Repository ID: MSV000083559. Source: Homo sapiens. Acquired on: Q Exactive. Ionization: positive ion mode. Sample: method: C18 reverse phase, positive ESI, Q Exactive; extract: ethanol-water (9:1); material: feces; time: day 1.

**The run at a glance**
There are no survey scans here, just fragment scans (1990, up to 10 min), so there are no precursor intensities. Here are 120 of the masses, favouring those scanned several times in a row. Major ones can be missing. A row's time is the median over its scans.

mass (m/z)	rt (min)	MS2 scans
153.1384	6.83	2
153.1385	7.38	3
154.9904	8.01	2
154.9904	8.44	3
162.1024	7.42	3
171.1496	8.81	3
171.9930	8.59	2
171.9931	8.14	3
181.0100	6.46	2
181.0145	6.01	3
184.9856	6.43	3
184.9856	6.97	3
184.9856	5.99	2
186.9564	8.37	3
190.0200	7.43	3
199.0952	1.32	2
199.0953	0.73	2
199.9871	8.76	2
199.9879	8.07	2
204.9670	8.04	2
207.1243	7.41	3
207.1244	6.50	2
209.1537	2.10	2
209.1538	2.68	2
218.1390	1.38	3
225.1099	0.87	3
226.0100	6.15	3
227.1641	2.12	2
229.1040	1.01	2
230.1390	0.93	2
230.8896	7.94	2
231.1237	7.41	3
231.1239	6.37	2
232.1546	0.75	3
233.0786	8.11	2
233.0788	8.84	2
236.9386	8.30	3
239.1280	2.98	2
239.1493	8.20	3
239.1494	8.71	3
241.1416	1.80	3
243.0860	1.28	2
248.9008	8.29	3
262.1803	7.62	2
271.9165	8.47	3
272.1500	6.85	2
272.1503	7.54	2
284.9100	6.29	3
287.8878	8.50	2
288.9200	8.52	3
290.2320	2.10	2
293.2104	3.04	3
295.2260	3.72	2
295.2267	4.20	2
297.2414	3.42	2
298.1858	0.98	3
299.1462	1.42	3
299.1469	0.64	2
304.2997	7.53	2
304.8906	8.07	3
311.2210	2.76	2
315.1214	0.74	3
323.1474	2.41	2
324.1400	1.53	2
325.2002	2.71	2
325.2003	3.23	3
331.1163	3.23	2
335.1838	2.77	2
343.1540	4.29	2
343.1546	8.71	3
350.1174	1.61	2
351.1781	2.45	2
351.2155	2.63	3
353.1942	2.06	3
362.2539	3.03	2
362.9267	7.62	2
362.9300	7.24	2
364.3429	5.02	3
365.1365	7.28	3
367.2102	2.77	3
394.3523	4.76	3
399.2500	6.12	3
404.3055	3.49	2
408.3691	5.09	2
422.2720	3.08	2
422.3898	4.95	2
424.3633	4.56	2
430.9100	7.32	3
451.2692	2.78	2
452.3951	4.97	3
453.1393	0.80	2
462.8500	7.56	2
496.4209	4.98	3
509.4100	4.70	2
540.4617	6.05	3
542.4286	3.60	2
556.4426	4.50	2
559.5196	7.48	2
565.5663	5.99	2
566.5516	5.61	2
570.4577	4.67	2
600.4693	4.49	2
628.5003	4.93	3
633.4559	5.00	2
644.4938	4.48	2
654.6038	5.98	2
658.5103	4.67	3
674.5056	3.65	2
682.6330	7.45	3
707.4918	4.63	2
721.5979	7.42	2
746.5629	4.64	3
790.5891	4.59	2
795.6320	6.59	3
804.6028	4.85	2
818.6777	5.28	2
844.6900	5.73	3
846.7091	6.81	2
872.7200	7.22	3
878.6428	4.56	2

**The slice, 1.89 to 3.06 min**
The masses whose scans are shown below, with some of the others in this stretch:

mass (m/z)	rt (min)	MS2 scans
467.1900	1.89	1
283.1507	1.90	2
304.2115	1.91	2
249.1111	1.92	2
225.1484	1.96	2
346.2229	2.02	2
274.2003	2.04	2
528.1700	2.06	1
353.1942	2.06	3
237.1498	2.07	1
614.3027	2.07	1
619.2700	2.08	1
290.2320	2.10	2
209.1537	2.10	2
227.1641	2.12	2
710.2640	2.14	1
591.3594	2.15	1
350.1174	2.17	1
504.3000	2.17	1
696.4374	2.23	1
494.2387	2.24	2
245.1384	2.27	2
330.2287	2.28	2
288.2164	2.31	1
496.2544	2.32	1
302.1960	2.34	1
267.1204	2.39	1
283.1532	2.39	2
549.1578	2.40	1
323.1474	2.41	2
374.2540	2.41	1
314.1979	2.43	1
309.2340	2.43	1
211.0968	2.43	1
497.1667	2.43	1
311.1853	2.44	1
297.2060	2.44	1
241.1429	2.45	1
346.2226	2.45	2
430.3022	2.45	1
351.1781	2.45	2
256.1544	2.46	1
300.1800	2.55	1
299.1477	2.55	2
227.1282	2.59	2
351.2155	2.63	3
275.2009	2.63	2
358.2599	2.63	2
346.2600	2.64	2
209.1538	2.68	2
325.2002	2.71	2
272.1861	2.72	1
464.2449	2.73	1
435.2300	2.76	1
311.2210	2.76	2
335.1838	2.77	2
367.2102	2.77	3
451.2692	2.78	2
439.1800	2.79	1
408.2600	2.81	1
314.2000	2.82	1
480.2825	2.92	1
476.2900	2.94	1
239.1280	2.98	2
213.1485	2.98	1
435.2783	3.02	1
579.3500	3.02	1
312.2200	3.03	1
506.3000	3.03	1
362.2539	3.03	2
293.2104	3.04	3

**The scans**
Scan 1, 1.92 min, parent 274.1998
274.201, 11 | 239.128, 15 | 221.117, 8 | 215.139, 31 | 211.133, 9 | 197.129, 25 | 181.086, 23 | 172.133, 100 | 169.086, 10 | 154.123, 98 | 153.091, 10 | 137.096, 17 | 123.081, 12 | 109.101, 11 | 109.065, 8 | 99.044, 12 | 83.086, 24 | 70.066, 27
C14H28NO4+; most likely C14H27NO4 as [M+H]+. No structure assigned. Confidence 0.76.
Peak formulas, by exact mass: m/z 274.201 C14H28NO4+ (precursor); m/z 211.133 C12H19O3+; m/z 172.133 C9H18NO2+; m/z 154.123 C9H16NO+; m/z 137.096 C9H13O+; m/z 123.081 C8H11O+; m/z 109.101 C8H13+; m/z 109.065 C7H9O+; m/z 99.044 C5H7O2+; m/z 83.086 C6H11+; m/z 70.066 C4H8N+

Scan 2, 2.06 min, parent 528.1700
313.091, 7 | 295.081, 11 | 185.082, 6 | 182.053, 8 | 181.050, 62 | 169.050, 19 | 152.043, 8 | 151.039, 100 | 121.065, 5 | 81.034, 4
C23H30NO13+; most likely C23H26O13 as [M+NH4]+. No structure assigned. Confidence 1.00.
Peak formulas, by exact mass: m/z 313.091 C14H17O8+; m/z 295.081 C14H15O7+; m/z 185.082 C9H13O4+; m/z 181.050 C9H9O4+; m/z 169.050 C8H9O4+; m/z 151.039 C8H7O3+; m/z 121.065 C8H9O+; m/z 81.034 C5H5O+

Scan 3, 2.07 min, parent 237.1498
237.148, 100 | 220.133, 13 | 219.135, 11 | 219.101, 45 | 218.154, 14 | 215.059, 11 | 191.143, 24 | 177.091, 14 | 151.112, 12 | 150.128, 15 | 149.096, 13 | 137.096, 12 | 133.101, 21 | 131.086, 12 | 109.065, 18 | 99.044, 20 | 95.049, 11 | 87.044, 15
Ion formula C14H21O3+; adduct and structure open. Confidence 0.99.
Peak formulas, by exact mass: m/z 237.148 C14H21O3+ (precursor); m/z 191.143 C13H19O+ loss of CH2O2; m/z 177.091 C11H13O2+ loss of C3H8O; m/z 151.112 C10H15O+ loss of C4H6O2; m/z 149.096 C10H13O+ loss of C4H8O2; m/z 137.096 C9H13O+; m/z 133.101 C10H13+; m/z 131.086 C10H11+; m/z 109.065 C7H9O+; m/z 99.044 C5H7O2+; m/z 95.049 C6H7O+; m/z 87.044 C4H7O2+

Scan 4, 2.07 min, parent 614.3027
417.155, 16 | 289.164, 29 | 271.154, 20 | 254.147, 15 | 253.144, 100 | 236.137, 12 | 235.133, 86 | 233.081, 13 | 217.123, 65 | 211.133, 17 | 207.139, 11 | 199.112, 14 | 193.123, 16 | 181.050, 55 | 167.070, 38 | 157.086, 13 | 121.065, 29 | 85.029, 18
[M+NH4]+ of C26H44O15; a weak lead is CC(CC=CCC(C)C(CC(=O)O)OC1OC(COC2OC(C)C(O)C(O)C2O)C(O)C(O)C1O)C(O)CC(=O)O or something close to it. Confidence 0.51.
Peak formulas, by exact mass: m/z 289.164 C14H25O6+; m/z 271.154 C14H23O5+; m/z 253.144 C14H21O4+; m/z 235.133 C14H19O3+; m/z 233.081 C13H13O4+; m/z 217.123 C14H17O2+; m/z 211.133 C12H19O3+; m/z 207.139 C13H19O2+; m/z 199.112 C14H15O+; m/z 193.123 C12H17O2+; m/z 181.050 C9H9O4+; m/z 167.070 C9H11O3+; m/z 157.086 C8H13O3+; m/z 121.065 C8H9O+; m/z 85.029 C4H5O2+
Structure candidates for C26H44O15 [M+NH4]+, most likely first: CC(CC=CCC(C)C(CC(=O)O)OC1OC(COC2OC(C)C(O)C(O)C2O)C(O)C(O)C1O)C(O)CC(=O)O 12%; something else 88%

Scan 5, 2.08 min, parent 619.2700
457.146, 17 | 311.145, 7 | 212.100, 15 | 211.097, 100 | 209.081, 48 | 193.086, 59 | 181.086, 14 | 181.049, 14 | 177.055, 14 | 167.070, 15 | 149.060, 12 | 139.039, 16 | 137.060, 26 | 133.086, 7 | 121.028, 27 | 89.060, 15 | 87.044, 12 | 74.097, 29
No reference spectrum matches. No confident formula. By mass alone: 89.060 C4H9O2+, 87.044 C4H7O2+, 74.097 C4H12N+.

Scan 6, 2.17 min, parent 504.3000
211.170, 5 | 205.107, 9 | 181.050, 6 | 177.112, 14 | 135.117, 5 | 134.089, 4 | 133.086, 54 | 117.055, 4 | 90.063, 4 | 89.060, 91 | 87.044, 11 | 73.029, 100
C21H46NO12+; most likely C21H42O12 as [M+NH4]+. No structure assigned. Confidence 0.92. Class: Carboxylic acids and derivatives.
Peak formulas, by exact mass: m/z 211.170 C13H23O2+; m/z 205.107 C9H17O5+; m/z 181.050 C9H9O4+; m/z 177.112 C8H17O4+; m/z 135.117 C10H15+; m/z 133.086 C6H13O3+; m/z 117.055 C5H9O3+; m/z 89.060 C4H9O2+; m/z 87.044 C4H7O2+; m/z 73.029 C3H5O2+

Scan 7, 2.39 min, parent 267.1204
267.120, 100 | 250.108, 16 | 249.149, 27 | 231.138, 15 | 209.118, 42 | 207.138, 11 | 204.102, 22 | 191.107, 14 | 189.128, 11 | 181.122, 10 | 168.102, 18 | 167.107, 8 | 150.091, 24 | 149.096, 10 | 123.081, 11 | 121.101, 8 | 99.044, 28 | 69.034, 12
C12H20NaO5+; most likely C12H20O5 as [M+Na]+. No structure assigned. Confidence 0.83.
Peak formulas, by exact mass: m/z 267.120 C12H20NaO5+ (precursor); m/z 209.118 C12H17O3+; m/z 191.107 C12H15O2+; m/z 181.122 C11H17O2+ loss of CH3NaO3; m/z 167.107 C10H15O2+; m/z 149.096 C10H13O+; m/z 123.081 C8H11O+; m/z 121.101 C9H13+; m/z 99.044 C5H7O2+; m/z 69.034 C4H5O+

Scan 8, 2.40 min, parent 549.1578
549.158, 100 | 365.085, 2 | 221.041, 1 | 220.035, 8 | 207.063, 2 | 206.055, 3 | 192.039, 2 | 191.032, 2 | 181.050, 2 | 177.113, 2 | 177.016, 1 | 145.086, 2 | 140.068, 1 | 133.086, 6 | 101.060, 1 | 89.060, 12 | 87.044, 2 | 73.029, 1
[M+Na]+ of C24H30O13; a weak lead is COc1cc(C(=O)OCC2OC(Oc3cc(OC)c(OC)c(OC)c3)C(O)C(O)C2O)cc(OC)c1O or something close to it. Confidence 0.52. Class: Tannins.
Peak formulas, by exact mass: m/z 549.158 C24H30NaO13+ (precursor); m/z 220.035 C9H9NaO5+•; m/z 207.063 C9H12NaO4+; m/z 206.055 C9H11NaO4+•; m/z 192.039 C8H9NaO4+•; m/z 191.032 C8H8NaO4+; m/z 181.050 C9H9O4+; m/z 177.113 C8H17O4+; m/z 177.016 C7H6NaO4+; m/z 145.086 C7H13O3+; m/z 133.086 C6H13O3+; m/z 101.060 C5H9O2+; m/z 89.060 C4H9O2+; m/z 87.044 C4H7O2+; m/z 73.029 C3H5O2+

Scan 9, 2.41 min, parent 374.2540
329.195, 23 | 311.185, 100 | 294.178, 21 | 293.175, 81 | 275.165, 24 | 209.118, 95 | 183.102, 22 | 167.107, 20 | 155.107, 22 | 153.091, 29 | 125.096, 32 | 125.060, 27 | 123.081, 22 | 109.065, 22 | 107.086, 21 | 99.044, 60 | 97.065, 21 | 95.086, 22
C19H36NO6+; most likely C19H32O6 as [M+NH4]+. No structure assigned. Confidence 0.85.
Peak formulas, by exact mass: m/z 329.195 C17H29O6+ loss of C2H7N; m/z 311.185 C17H27O5+; m/z 293.175 C17H25O4+; m/z 275.165 C17H23O3+; m/z 183.102 C10H15O3+; m/z 167.107 C10H15O2+; m/z 155.107 C9H15O2+; m/z 153.091 C9H13O2+; m/z 125.096 C8H13O+; m/z 125.060 C7H9O2+; m/z 123.081 C8H11O+; m/z 109.065 C7H9O+; m/z 107.086 C8H11+; m/z 99.044 C5H7O2+; m/z 97.065 C6H9O+; m/z 95.086 C7H11+

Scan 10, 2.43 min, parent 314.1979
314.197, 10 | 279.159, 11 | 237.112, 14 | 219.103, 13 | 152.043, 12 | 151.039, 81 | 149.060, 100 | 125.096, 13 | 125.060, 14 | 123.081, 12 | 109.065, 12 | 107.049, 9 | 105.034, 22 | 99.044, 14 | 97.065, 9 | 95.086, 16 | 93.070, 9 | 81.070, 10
Tentative composition C16H28NO5+. Confidence 0.73.
Peak formulas, by exact mass: m/z 314.197 C16H28NO5+ (precursor); m/z 279.159 C16H23O4+ loss of H2O + NH3; m/z 237.112 C13H17O4+; m/z 219.103 C13H15O3+; m/z 151.039 C8H7O3+; m/z 149.060 C9H9O2+; m/z 125.096 C8H13O+; m/z 125.060 C7H9O2+; m/z 123.081 C8H11O+; m/z 109.065 C7H9O+; m/z 107.049 C7H7O+; m/z 105.034 C7H5O+; m/z 99.044 C5H7O2+; m/z 97.065 C6H9O+; m/z 95.086 C7H11+; m/z 93.070 C7H9+; m/z 81.070 C6H9+

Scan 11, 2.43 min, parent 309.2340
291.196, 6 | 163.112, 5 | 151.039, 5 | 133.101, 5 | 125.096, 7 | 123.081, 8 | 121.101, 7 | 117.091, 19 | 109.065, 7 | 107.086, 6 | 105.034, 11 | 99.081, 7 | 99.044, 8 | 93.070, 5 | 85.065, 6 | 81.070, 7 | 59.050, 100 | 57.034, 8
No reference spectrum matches. No confident formula. By mass alone: 121.101 C9H13+, 107.086 C8H11+, 93.070 C7H9+, 81.070 C6H9+, 59.050 C3H7O+, 57.034 C3H5O+.

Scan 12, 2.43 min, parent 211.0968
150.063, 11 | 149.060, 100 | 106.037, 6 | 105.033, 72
[M+H]+ of C11H14O4; a weak lead is 2-(2-Hydroxyethoxy)ethyl benzoate, O=C(OCCOCCO)c1ccccc1 or something close to it. Confidence 0.52.
Peak formulas, by exact mass: m/z 149.060 C9H9O2+ loss of C2H6O2; m/z 105.033 C7H5O+
Structure candidates for C11H14O4 [M+H]+, most likely first: 2-(2-Hydroxyethoxy)ethyl benzoate, O=C(OCCOCCO)c1ccccc1 44%; something else 56%

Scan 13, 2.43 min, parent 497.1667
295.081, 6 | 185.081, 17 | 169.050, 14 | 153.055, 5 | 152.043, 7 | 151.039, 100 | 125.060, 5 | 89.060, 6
[M+H]+ of C23H28O12; a weak lead is COc1cc(C(=O)OCC2OC(Oc3cc(OC)c(OC)c(OC)c3)C(O)C(O)C2O)ccc1O or something close to it. Confidence 0.53. Class: Tannins.
Peak formulas, by exact mass: m/z 295.081 C14H15O7+; m/z 185.081 C9H13O4+; m/z 169.050 C8H9O4+; m/z 153.055 C8H9O3+; m/z 151.039 C8H7O3+; m/z 125.060 C7H9O2+; m/z 89.060 C4H9O2+

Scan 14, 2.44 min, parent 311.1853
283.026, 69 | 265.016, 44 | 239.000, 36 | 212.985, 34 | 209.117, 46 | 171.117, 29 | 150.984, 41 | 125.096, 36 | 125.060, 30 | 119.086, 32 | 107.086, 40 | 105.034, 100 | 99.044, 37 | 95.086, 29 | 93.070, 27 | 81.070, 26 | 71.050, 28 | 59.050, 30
C17H27O5+; most likely C17H26O5 as [M+H]+. No structure assigned. A better scan would help confirm this. Confidence 0.73.
Peak formulas, by exact mass: m/z 209.117 C12H17O3+; m/z 171.117 C13H15+; m/z 125.096 C8H13O+; m/z 125.060 C7H9O2+; m/z 119.086 C9H11+; m/z 107.086 C8H11+; m/z 105.034 C7H5O+; m/z 99.044 C5H7O2+; m/z 95.086 C7H11+; m/z 93.070 C7H9+; m/z 81.070 C6H9+; m/z 71.050 C4H7O+; m/z 59.050 C3H7O+

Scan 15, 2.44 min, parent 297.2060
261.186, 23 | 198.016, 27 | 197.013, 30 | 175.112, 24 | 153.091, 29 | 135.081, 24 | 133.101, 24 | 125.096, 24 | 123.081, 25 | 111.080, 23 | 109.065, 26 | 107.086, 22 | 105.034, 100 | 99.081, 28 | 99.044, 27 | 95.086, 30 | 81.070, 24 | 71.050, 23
C17H29O4+; most likely C17H28O4 as [M+H]+. No structure assigned. Confidence 0.77.
Peak formulas, by exact mass: m/z 261.186 C17H25O2+ loss of 2 H2O; m/z 153.091 C9H13O2+; m/z 135.081 C9H11O+; m/z 133.101 C10H13+; m/z 125.096 C8H13O+; m/z 123.081 C8H11O+; m/z 111.080 C7H11O+; m/z 109.065 C7H9O+; m/z 107.086 C8H11+; m/z 105.034 C7H5O+; m/z 99.081 C6H11O+; m/z 99.044 C5H7O2+; m/z 95.086 C7H11+; m/z 81.070 C6H9+; m/z 71.050 C4H7O+

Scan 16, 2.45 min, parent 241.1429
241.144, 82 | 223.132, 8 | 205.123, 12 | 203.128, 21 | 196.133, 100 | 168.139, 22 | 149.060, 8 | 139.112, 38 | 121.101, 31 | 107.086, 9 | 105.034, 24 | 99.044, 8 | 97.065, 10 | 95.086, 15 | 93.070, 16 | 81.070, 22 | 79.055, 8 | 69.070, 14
Ion formula C13H21O4+; adduct and structure open. A better scan would help confirm this. Confidence 0.96.
Peak formulas, by exact mass: m/z 241.144 C13H21O4+ (precursor); m/z 223.132 C13H19O3+ loss of H2O; m/z 205.123 C13H17O2+ loss of 2 H2O; m/z 203.128 C10H19O4+ loss of C3H2; m/z 139.112 C9H15O+; m/z 121.101 C9H13+; m/z 107.086 C8H11+; m/z 105.034 C7H5O+; m/z 99.044 C5H7O2+; m/z 97.065 C6H9O+; m/z 95.086 C7H11+; m/z 93.070 C7H9+; m/z 81.070 C6H9+; m/z 79.055 C6H7+; m/z 69.070 C5H9+
Structure candidates for C13H20O4 [M+H]+, most likely first: tridecane-2,5,8,11-tetrone, CCC(=O)CCC(=O)CCC(=O)CCC(C)=O 9%; tridecane-2,5,8,12-tetrone, CC(=O)CCCC(=O)CCC(=O)CCC(C)=O 5%; tridecane-2,5,9,12-tetrone, CC(=O)CCC(=O)CCCC(=O)CCC(C)=O 5%; something else 81%

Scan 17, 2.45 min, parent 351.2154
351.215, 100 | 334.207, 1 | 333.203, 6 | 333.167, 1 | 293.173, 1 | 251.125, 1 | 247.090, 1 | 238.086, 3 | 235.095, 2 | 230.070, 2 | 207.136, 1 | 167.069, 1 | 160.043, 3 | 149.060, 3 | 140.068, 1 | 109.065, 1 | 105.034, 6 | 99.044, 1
Tentative composition C18H32NaO5+. Confidence 0.56.
Peak formulas, by exact mass: m/z 351.215 C18H32NaO5+ (precursor); m/z 333.203 C18H30NaO4+ loss of H2O; m/z 293.173 C15H26NaO4+ loss of C3H6O; m/z 251.125 C12H20NaO4+; m/z 235.095 C11H16NaO4+; m/z 207.136 C11H20NaO2+; m/z 167.069 C7H12NaO3+; m/z 149.060 C9H9O2+; m/z 109.065 C7H9O+; m/z 105.034 C7H5O+; m/z 99.044 C5H7O2+

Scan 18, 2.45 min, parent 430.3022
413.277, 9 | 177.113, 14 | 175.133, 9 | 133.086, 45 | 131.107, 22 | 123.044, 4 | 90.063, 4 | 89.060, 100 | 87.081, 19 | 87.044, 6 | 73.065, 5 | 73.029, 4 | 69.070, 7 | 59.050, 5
Tentatively CCCOCCOCCOCCOCCOCCOCCOCCOCCO (C19H40O9, [M+NH4]+). Confidence 0.52. Class: Organooxygen compounds.
Peak formulas, by exact mass: m/z 413.277 C19H41O9+ loss of NH3; m/z 177.113 C8H17O4+; m/z 175.133 C9H19O3+; m/z 133.086 C6H13O3+; m/z 131.107 C7H15O2+; m/z 123.044 C7H7O2+; m/z 89.060 C4H9O2+; m/z 87.081 C5H11O+; m/z 87.044 C4H7O2+; m/z 73.065 C4H9O+; m/z 73.029 C3H5O2+; m/z 69.070 C5H9+; m/z 59.050 C3H7O+
Structure candidates for C19H40O9 [M+NH4]+, most likely first: CCCOCCOCCOCCOCCOCCOCCOCCOCCO 52%; CC(C)OCCOCCOCCOCCOCCOCCOCCOCCO 7%; something else 41%

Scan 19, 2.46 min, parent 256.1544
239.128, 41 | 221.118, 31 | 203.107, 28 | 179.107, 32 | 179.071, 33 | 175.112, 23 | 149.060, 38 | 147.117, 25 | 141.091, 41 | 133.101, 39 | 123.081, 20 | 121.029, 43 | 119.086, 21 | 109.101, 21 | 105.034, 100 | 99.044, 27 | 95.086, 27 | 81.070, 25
C13H22NO4+; most likely C13H18O4 as [M+NH4]+. No structure assigned. Confidence 0.87.
Peak formulas, by exact mass: m/z 239.128 C13H19O4+ loss of NH3; m/z 221.118 C13H17O3+ loss of H2O + NH3; m/z 203.107 C13H15O2+ loss of 2 H2O + NH3; m/z 179.107 C11H15O2+ loss of C2H7NO2; m/z 179.071 C10H11O3+; m/z 175.112 C12H15O+; m/z 147.117 C11H15+; m/z 141.091 C8H13O2+; m/z 133.101 C10H13+; m/z 123.081 C8H11O+; m/z 121.029 C7H5O2+; m/z 119.086 C9H11+; m/z 109.101 C8H13+; m/z 105.034 C7H5O+; m/z 99.044 C5H7O2+; m/z 95.086 C7H11+; m/z 81.070 C6H9+

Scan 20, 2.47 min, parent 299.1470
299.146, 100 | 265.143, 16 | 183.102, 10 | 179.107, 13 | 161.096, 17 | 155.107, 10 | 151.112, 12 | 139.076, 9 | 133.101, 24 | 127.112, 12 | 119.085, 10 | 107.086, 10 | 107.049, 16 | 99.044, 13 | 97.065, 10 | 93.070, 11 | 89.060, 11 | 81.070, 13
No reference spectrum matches. No confident formula. By mass alone: 133.101 C10H13+, 119.085 C9H11+, 107.086 C8H11+, 93.070 C7H9+, 89.060 C4H9O2+, 81.070 C6H9+. Possible markers: 89.060 (polyethylene glycol unit).

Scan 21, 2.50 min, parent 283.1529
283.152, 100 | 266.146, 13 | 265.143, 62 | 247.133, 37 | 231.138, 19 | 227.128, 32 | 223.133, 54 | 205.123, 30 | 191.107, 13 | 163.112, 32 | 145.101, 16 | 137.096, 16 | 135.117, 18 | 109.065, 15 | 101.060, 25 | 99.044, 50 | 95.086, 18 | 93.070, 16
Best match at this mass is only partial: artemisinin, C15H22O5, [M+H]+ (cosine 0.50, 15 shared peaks). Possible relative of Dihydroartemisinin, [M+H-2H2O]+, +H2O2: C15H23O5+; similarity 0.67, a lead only. Formula candidates: C15H23O5+ 0.88. Assuming C15H23O5+: assigned product ions: 265.143 C15H21O4+, 247.133 C15H19O3+, 227.128 C12H19O4+, 223.133 C13H19O3+, 205.123 C13H17O2+, 191.107 C12H15O2+, 163.112 C11H15O+, 145.101 C11H13+, 137.096 C9H13O+, 135.117 C10H15+, 109.065 C7H9O+, 101.060 C5H9O2+, 99.044 C5H7O2+, 95.086 C7H11+, 93.070 C7H9+. Precursor loses H2O to 265.143, 2 H2O to 247.133.

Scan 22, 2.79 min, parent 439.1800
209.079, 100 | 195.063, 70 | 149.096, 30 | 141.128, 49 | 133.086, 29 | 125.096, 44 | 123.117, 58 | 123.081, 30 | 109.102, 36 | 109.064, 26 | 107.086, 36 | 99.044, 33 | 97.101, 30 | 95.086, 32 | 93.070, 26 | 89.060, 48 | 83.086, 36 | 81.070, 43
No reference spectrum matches. No confident formula. By mass alone: 123.117 C9H15+, 109.102 C8H13+, 107.086 C8H11+, 99.044 C5H7O2+, 97.101 C7H13+, 95.086 C7H11+, 93.070 C7H9+, 89.060 C4H9O2+, 83.086 C6H11+, 81.070 C6H9+. Possible markers: 89.060 (polyethylene glycol unit).

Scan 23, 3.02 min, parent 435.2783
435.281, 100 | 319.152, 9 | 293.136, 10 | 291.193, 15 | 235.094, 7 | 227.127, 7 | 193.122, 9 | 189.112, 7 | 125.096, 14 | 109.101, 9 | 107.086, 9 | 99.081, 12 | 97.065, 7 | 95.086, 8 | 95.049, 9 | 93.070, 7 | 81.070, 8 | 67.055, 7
Tentative composition C21H40NO8+. The selected precursor is its M+1 isotope peak. Confidence 0.51.

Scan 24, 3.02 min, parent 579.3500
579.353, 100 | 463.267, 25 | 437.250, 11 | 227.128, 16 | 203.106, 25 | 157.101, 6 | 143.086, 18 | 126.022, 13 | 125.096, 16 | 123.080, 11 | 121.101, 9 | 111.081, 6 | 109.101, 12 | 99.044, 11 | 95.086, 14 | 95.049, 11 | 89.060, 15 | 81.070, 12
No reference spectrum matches. Formula candidates: C30H52NaO9+ 0.10. By mass alone: 157.101 C12H13+, 143.086 C11H11+, 121.101 C9H13+, 109.101 C8H13+, 95.086 C7H11+, 89.060 C4H9O2+, 81.070 C6H9+. Possible markers: 89.060 (polyethylene glycol unit).

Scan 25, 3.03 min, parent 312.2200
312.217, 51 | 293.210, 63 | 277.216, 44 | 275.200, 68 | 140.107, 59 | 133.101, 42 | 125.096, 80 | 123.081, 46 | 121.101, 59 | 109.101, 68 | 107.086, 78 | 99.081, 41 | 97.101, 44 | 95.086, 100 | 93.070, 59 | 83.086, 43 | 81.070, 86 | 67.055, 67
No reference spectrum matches. No confident formula. By mass alone: 133.101 C10H13+, 121.101 C9H13+, 109.101 C8H13+, 107.086 C8H11+, 97.101 C7H13+, 95.086 C7H11+, 93.070 C7H9+, 83.086 C6H11+, 81.070 C6H9+, 67.055 C5H7+.

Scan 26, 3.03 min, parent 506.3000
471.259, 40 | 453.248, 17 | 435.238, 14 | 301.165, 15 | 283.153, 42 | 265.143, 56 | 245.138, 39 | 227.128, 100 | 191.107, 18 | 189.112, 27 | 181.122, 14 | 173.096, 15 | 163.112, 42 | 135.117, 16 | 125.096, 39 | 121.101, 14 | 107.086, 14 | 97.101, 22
Tentative composition C24H44NO10+.
Peak formulas, by exact mass: m/z 471.259 C24H39O9+ loss of H2O + NH3; m/z 453.248 C24H37O8+ loss of 2 H2O + NH3; m/z 435.238 C24H35O7+; m/z 301.165 C15H25O6+; m/z 283.153 C15H23O5+; m/z 265.143 C15H21O4+; m/z 245.138 C12H21O5+; m/z 227.128 C12H19O4+; m/z 191.107 C12H15O2+; m/z 189.112 C9H17O4+; m/z 181.122 C11H17O2+; m/z 173.096 C12H13O+; m/z 163.112 C11H15O+; m/z 135.117 C10H15+; m/z 125.096 C8H13O+; m/z 121.101 C9H13+; m/z 107.086 C8H11+; m/z 97.101 C7H13+

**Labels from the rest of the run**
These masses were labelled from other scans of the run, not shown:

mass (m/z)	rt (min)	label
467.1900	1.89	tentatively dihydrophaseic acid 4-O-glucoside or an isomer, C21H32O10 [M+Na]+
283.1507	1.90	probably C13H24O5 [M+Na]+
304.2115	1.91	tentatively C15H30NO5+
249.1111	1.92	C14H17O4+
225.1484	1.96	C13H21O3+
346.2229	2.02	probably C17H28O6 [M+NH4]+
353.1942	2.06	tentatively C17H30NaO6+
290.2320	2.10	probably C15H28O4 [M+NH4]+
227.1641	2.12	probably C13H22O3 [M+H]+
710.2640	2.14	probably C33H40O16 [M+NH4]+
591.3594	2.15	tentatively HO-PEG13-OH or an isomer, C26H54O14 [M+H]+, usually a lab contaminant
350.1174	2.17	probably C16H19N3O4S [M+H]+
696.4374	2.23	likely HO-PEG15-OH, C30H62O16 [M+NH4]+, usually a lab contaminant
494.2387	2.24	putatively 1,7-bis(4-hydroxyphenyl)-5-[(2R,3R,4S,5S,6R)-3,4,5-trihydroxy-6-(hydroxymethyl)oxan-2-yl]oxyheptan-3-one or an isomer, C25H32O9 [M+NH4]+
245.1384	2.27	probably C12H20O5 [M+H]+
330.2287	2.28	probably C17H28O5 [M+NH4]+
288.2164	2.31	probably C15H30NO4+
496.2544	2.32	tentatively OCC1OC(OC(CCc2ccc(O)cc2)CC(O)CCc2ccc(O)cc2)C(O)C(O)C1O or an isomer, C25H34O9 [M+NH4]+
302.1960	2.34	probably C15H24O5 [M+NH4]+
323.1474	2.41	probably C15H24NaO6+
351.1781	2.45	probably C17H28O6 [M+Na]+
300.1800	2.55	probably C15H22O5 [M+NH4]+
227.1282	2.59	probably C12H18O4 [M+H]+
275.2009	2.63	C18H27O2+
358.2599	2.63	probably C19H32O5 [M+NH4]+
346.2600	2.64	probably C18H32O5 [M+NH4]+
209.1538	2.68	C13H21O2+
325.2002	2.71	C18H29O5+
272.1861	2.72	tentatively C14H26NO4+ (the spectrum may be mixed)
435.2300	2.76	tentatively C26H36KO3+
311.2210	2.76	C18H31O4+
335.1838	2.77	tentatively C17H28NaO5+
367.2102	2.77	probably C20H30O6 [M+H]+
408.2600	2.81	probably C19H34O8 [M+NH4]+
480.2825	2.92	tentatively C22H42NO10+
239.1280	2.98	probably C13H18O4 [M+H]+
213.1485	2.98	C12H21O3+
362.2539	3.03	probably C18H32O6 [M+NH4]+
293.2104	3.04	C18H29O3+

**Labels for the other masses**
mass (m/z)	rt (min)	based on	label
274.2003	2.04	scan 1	probably C14H27NO4 [M+H]+
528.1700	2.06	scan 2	probably C23H26O13 [M+NH4]+
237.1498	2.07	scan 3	C14H21O3+
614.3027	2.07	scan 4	tentatively CC(CC=CCC(C)C(CC(=O)O)OC1OC(COC2OC(C)C(O)C(O)C2O)C(O)C(O)C1O)C(O)CC(=O)O or an isomer, C26H44O15 [M+NH4]+
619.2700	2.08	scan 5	no label
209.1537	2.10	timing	probably [M+H-H2O]+ of the molecule that gives 227.1641 (C13H22O3)
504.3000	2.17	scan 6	probably C21H42O12 [M+NH4]+
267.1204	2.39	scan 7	probably C12H20O5 [M+Na]+
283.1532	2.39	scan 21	no label
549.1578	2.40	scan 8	tentatively COc1cc(C(=O)OCC2OC(Oc3cc(OC)c(OC)c(OC)c3)C(O)C(O)C2O)cc(OC)c1O or an isomer, C24H30O13 [M+Na]+
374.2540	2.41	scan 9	probably C19H32O6 [M+NH4]+
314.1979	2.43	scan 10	tentatively C16H28NO5+
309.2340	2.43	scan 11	no label
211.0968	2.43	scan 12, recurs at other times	tentatively 2-(2-Hydroxyethoxy)ethyl benzoate or an isomer, C11H14O4 [M+H]+, usually a lab contaminant (perhaps background, or a peak's tail)
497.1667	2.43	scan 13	tentatively COc1cc(C(=O)OCC2OC(Oc3cc(OC)c(OC)c(OC)c3)C(O)C(O)C2O)ccc1O or an isomer, C23H28O12 [M+H]+
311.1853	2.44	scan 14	probably C17H26O5 [M+H]+
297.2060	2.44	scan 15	probably C17H28O4 [M+H]+
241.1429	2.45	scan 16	probably C13H21O4+
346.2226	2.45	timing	probably [M+NH4]+ of the molecule that gives 351.1781 (C17H28O6)
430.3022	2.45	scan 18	tentatively CCCOCCOCCOCCOCCOCCOCCOCCOCCO, C19H40O9 [M+NH4]+, usually a lab contaminant
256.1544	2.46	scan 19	probably C13H18O4 [M+NH4]+
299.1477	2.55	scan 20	no label
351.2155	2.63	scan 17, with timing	probably [M+Na]+ of the molecule that gives 346.2600 (C18H32O5)
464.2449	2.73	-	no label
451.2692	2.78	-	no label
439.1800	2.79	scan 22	no label
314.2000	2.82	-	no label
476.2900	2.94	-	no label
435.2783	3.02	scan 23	perhaps an isotope peak of C21H40NO8+
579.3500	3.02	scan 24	no label
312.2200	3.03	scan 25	no label
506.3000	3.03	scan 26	tentatively C24H44NO10+

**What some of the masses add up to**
- At 2.12 min, 2 masses probably come from one molecule, C13H22O3: 227.1641 [M+H]+ and 209.1537 [M+H-H2O]+.
- At 2.45 min, 2 masses probably come from one molecule, C17H28O6: 351.1781 [M+Na]+ and 346.2226 [M+NH4]+.
- At 2.64 min, 2 masses probably come from one molecule, C18H32O5: 346.2600 [M+NH4]+ and 351.2155 [M+Na]+.